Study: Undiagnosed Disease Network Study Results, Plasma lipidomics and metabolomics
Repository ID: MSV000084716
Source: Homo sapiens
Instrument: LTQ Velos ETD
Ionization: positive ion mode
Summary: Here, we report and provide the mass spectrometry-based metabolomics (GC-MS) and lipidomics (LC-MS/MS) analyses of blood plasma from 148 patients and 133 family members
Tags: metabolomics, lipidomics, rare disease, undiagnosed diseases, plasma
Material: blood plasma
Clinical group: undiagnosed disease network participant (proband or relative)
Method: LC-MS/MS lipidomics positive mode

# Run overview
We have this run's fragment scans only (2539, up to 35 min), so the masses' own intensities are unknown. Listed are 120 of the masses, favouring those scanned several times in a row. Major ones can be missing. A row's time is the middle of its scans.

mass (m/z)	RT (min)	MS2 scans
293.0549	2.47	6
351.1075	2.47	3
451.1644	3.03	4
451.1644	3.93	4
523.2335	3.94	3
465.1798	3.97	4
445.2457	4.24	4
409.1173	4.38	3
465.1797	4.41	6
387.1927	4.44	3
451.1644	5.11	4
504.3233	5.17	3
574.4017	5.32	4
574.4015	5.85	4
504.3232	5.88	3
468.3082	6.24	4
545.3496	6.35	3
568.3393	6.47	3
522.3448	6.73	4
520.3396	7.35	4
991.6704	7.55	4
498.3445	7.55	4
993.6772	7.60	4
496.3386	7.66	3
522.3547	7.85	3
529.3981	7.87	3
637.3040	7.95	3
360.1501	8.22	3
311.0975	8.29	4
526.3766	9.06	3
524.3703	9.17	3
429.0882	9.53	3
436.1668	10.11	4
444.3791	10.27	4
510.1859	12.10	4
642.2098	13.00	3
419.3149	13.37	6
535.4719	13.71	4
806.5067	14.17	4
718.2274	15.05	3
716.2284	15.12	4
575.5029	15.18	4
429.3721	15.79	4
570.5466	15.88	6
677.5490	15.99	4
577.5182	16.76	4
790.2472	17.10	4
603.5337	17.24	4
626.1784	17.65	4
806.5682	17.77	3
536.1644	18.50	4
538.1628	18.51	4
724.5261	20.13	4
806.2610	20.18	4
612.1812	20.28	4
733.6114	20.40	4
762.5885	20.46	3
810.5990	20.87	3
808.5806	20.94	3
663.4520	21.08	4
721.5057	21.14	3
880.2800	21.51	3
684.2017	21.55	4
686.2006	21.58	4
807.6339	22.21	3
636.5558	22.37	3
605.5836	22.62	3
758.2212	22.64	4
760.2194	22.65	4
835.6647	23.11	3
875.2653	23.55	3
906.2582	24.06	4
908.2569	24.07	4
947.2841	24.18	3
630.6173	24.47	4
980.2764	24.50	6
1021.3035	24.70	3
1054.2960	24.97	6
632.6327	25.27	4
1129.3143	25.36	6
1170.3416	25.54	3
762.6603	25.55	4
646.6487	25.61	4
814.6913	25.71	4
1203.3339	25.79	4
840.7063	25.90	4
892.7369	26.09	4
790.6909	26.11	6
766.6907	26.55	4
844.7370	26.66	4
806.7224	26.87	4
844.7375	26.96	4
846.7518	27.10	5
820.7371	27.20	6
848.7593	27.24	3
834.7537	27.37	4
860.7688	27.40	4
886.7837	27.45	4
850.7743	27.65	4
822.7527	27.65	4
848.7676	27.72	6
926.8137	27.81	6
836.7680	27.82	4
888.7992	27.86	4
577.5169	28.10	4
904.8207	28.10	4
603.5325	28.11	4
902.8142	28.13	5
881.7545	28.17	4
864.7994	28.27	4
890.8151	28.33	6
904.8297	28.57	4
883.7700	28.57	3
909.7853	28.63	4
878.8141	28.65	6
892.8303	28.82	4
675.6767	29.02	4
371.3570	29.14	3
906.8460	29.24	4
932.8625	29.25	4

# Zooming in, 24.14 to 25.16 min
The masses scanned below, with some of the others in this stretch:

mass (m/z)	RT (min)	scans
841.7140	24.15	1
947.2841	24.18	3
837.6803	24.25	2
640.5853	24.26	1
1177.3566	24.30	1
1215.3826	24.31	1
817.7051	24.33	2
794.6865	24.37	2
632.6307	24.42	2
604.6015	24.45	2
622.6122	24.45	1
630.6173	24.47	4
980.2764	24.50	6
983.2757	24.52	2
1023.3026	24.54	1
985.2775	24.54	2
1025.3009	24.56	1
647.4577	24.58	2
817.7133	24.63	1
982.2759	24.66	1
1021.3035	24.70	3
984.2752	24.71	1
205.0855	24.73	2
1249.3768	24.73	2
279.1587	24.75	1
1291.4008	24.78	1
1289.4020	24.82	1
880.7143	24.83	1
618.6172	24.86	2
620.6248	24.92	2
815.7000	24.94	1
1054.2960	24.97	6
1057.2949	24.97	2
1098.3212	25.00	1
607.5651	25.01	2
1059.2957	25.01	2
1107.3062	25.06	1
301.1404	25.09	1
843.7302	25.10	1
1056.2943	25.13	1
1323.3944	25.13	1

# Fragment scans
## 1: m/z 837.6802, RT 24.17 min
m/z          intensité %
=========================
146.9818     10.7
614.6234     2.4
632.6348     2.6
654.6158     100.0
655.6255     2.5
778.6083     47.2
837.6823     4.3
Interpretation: Likely the lipid SM 42:1;O2 (C47H95N2O6P, [M+Na]+). Confidence 0.83.
Fragment ions:
- m/z 146.9818 C2H5NaO4P+
- m/z 778.6083 C44H86NNaO6P+ loss of C3H9N
- m/z 837.6823 precursor

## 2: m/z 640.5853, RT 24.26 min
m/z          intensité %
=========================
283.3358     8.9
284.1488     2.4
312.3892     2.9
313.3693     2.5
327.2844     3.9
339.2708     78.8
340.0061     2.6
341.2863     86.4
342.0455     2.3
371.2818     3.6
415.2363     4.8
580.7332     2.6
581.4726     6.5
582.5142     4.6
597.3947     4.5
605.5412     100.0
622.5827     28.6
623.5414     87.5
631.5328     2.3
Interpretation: The ion is C39H78NO5+. This scan alone may not settle the call.

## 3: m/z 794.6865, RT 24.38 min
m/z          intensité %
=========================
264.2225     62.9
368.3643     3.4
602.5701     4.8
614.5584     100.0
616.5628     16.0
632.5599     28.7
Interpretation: The ion is C48H92NO7+. This scan alone may not settle the call.

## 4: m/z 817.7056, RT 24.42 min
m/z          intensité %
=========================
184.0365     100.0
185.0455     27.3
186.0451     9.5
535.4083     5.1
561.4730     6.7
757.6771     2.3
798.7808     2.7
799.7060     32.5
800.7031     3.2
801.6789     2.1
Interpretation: Tentatively the lipid SM 42:1;O2 (C47H95N2O6P, [M+H]+). What was isolated is the M+2 isotope of that ion. Confidence 0.68.

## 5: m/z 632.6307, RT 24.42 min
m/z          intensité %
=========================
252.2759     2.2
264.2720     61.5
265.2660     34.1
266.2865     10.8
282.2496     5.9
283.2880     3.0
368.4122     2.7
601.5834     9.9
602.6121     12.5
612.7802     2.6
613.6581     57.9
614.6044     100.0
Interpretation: The ion is C42H82NO2+. This scan alone may not settle the call. Some main peaks are unassigned, so the spectrum may be mixed.

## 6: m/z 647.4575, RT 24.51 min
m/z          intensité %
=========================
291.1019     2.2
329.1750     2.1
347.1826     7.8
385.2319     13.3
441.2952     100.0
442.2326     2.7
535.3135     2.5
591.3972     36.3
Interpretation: The ion is C42H64O3P+. This scan alone may not settle the call.

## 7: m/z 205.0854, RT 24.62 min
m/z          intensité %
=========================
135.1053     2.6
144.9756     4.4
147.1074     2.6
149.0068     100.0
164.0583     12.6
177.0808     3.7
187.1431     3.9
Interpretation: Tentative composition C12H13O3+. This scan alone may not settle the call. Some main peaks are unassigned, so the spectrum may be mixed.

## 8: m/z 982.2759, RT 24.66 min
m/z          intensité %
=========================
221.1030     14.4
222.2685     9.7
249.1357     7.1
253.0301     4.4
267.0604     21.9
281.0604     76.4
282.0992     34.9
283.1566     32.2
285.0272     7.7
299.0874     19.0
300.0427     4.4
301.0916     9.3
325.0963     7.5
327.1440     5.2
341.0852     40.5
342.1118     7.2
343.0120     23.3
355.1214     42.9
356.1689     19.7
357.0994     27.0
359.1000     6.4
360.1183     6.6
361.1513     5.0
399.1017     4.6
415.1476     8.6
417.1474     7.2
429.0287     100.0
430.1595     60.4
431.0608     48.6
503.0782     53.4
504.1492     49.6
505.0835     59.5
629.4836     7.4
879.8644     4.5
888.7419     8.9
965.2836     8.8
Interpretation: Tentative composition C43H52NO25+. This scan alone may not settle the call. Confidence 0.70.
Fragment ions:
- m/z 283.1566 C18H21NO2+•
- m/z 301.0916 C13H17O8+
- m/z 327.1440 C16H23O7+
- m/z 342.1118 C22H16NO3+
- m/z 355.1214 C23H17NO3+•
- m/z 356.1689 C17H26NO7+
- m/z 357.0994 C22H15NO4+•
- m/z 399.1017 C28H15O3+
- m/z 415.1476 C33H19+
- m/z 417.1474 C29H21O3+
- m/z 429.0287 C16H13O14+
- m/z 430.1595 C33H20N+
- m/z 431.0608 C20H15O11+
- m/z 504.1492 C24H26NO11+
- m/z 505.0835 C19H21O16+

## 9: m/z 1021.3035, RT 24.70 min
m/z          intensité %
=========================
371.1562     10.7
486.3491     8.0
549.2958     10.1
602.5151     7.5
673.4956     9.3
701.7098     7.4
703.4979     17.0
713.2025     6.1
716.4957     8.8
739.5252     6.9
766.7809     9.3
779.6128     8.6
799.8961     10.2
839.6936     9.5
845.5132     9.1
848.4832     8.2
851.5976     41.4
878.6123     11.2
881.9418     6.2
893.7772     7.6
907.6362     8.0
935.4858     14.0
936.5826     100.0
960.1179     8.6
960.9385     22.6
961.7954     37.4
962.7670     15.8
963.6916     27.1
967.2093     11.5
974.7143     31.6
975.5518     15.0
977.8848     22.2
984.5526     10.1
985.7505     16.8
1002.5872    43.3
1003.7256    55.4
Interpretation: Tentative composition C47H54N2NaO22+. Another ion of the same compound would help confirm this. Some main peaks are unassigned, so the spectrum may be mixed.

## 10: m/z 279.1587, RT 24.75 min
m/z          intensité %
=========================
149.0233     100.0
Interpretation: C16H23O4+; most likely C16H22O4 as [M+H]+. No structure assigned. Confidence 0.77.
Fragment ions:
- m/z 149.0233 C8H5O3+
Possible structures for C16H22O4 [M+H]+ (probability):
- 27% Dibutyl phthalate, CCCCOC(=O)c1ccccc1C(=O)OCCCC
- 8% Diisobutyl phthalate, CC(C)COC(=O)c1ccccc1C(=O)OCC(C)C
- 7% Octyl hydrogen phthalate, CCCCCCCCOC(=O)c1ccccc1C(=O)O
- 58% something else

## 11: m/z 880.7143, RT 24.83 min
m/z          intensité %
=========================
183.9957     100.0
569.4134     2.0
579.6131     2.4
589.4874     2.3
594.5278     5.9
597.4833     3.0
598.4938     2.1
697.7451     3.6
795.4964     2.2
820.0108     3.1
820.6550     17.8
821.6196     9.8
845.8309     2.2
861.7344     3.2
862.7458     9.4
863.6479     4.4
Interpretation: Tentative composition C52H99NO7P+. This scan alone may not settle the call.

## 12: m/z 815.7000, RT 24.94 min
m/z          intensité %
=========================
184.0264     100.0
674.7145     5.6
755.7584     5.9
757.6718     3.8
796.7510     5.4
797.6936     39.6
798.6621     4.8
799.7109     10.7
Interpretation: The ion is C47H96N2O6P+. This scan alone may not settle the call.

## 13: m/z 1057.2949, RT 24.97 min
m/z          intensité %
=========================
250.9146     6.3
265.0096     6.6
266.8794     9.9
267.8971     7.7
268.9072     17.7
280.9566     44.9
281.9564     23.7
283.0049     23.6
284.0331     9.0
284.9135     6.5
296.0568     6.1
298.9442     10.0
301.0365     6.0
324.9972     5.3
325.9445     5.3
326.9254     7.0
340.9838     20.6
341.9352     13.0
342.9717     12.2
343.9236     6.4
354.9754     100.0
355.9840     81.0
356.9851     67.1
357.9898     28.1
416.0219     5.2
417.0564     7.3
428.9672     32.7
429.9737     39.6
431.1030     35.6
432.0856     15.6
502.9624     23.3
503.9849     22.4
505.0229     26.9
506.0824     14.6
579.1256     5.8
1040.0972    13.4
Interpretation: Reads as siloxane background ion. This scan alone may not settle the call. Confidence 0.93.

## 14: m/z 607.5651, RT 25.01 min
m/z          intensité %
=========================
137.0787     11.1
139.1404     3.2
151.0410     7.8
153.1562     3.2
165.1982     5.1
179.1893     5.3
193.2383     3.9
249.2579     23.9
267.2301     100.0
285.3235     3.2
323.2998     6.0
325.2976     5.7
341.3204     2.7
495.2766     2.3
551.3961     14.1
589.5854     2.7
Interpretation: The ion is C39H75O4+. This scan alone may not settle the call.

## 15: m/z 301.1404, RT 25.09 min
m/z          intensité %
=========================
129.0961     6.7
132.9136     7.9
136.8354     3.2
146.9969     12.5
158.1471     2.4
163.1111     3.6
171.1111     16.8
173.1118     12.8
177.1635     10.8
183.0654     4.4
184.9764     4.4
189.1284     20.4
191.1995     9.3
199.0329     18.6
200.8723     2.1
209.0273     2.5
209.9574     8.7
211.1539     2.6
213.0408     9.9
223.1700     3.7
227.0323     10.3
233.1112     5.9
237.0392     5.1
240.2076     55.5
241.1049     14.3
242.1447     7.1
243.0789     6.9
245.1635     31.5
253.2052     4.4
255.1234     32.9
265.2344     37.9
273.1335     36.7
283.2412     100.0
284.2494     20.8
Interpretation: Tentative composition C16H22NaO4+. This scan alone may not settle the call.

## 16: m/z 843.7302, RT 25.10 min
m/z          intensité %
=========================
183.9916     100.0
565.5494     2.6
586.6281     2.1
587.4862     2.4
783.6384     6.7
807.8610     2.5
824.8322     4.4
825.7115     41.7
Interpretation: Likely the lipid SM 44:1;O2 (C49H99N2O6P, [M+H]+). This scan alone may not settle the call. Confidence 0.81.
Fragment ions:
- m/z 183.9916 C7H5O4P+•

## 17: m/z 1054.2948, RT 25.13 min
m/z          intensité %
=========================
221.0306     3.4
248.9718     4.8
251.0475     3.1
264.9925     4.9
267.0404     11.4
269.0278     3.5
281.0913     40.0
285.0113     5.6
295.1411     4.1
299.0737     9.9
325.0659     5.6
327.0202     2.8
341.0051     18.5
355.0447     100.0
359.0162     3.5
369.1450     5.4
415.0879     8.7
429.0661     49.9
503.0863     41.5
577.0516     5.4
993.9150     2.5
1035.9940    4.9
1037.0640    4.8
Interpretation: Reads as siloxane background ion. This scan alone may not settle the call. Confidence 0.93.

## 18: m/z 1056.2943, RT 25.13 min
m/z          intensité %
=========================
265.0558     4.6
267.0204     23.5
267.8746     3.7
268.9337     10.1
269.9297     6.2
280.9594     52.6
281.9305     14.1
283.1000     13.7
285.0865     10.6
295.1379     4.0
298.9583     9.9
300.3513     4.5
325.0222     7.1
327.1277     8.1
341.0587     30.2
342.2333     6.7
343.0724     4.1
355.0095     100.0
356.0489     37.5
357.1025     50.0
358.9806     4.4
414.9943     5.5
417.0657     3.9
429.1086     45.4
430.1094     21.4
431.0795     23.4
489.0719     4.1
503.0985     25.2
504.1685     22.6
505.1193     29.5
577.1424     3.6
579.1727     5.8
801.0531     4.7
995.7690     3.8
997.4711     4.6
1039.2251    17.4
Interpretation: Reads as siloxane background ion. This scan alone may not settle the call. Confidence 0.93.

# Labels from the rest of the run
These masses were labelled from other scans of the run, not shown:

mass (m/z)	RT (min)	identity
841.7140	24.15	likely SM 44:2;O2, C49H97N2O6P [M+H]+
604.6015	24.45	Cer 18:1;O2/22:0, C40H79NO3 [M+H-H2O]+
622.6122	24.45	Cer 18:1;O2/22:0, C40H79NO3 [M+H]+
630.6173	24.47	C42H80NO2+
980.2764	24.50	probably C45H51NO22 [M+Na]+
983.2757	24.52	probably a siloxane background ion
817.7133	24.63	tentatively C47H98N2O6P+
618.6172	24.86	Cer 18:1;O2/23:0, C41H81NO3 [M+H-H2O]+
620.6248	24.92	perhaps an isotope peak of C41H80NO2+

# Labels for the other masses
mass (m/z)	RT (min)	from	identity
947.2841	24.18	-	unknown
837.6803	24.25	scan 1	likely SM 42:1;O2, C47H95N2O6P [M+Na]+
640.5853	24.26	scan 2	probably C39H78NO5+
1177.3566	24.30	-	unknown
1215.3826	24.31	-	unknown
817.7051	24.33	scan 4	perhaps an isotope peak of C47H96N2O6P+
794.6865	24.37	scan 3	probably C48H92NO7+
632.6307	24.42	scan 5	probably C42H82NO2+ (the spectrum may be mixed)
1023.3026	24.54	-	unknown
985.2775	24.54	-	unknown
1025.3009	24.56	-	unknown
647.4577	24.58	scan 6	probably C42H64O3P+
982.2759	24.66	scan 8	tentatively C43H52NO25+
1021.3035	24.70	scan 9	tentatively C47H54N2NaO22+ (the spectrum may be mixed)
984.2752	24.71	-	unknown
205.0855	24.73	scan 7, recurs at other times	tentatively C12H13O3+ (the spectrum may be mixed) (perhaps background, or a peak's tail)
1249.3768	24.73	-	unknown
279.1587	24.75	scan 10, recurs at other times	probably C16H22O4 [M+H]+ (perhaps background, or a peak's tail)
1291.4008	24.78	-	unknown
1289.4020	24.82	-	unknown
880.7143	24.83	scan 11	tentatively C52H99NO7P+
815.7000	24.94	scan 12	probably C47H96N2O6P+
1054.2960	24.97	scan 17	probably a siloxane background ion
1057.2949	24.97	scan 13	probably a siloxane background ion
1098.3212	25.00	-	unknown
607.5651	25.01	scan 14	probably C39H75O4+
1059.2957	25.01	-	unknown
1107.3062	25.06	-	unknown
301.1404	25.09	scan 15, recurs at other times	tentatively C16H22NaO4+ (perhaps background, or a peak's tail)
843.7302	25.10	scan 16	likely SM 44:1;O2, C49H99N2O6P [M+H]+
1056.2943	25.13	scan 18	probably a siloxane background ion
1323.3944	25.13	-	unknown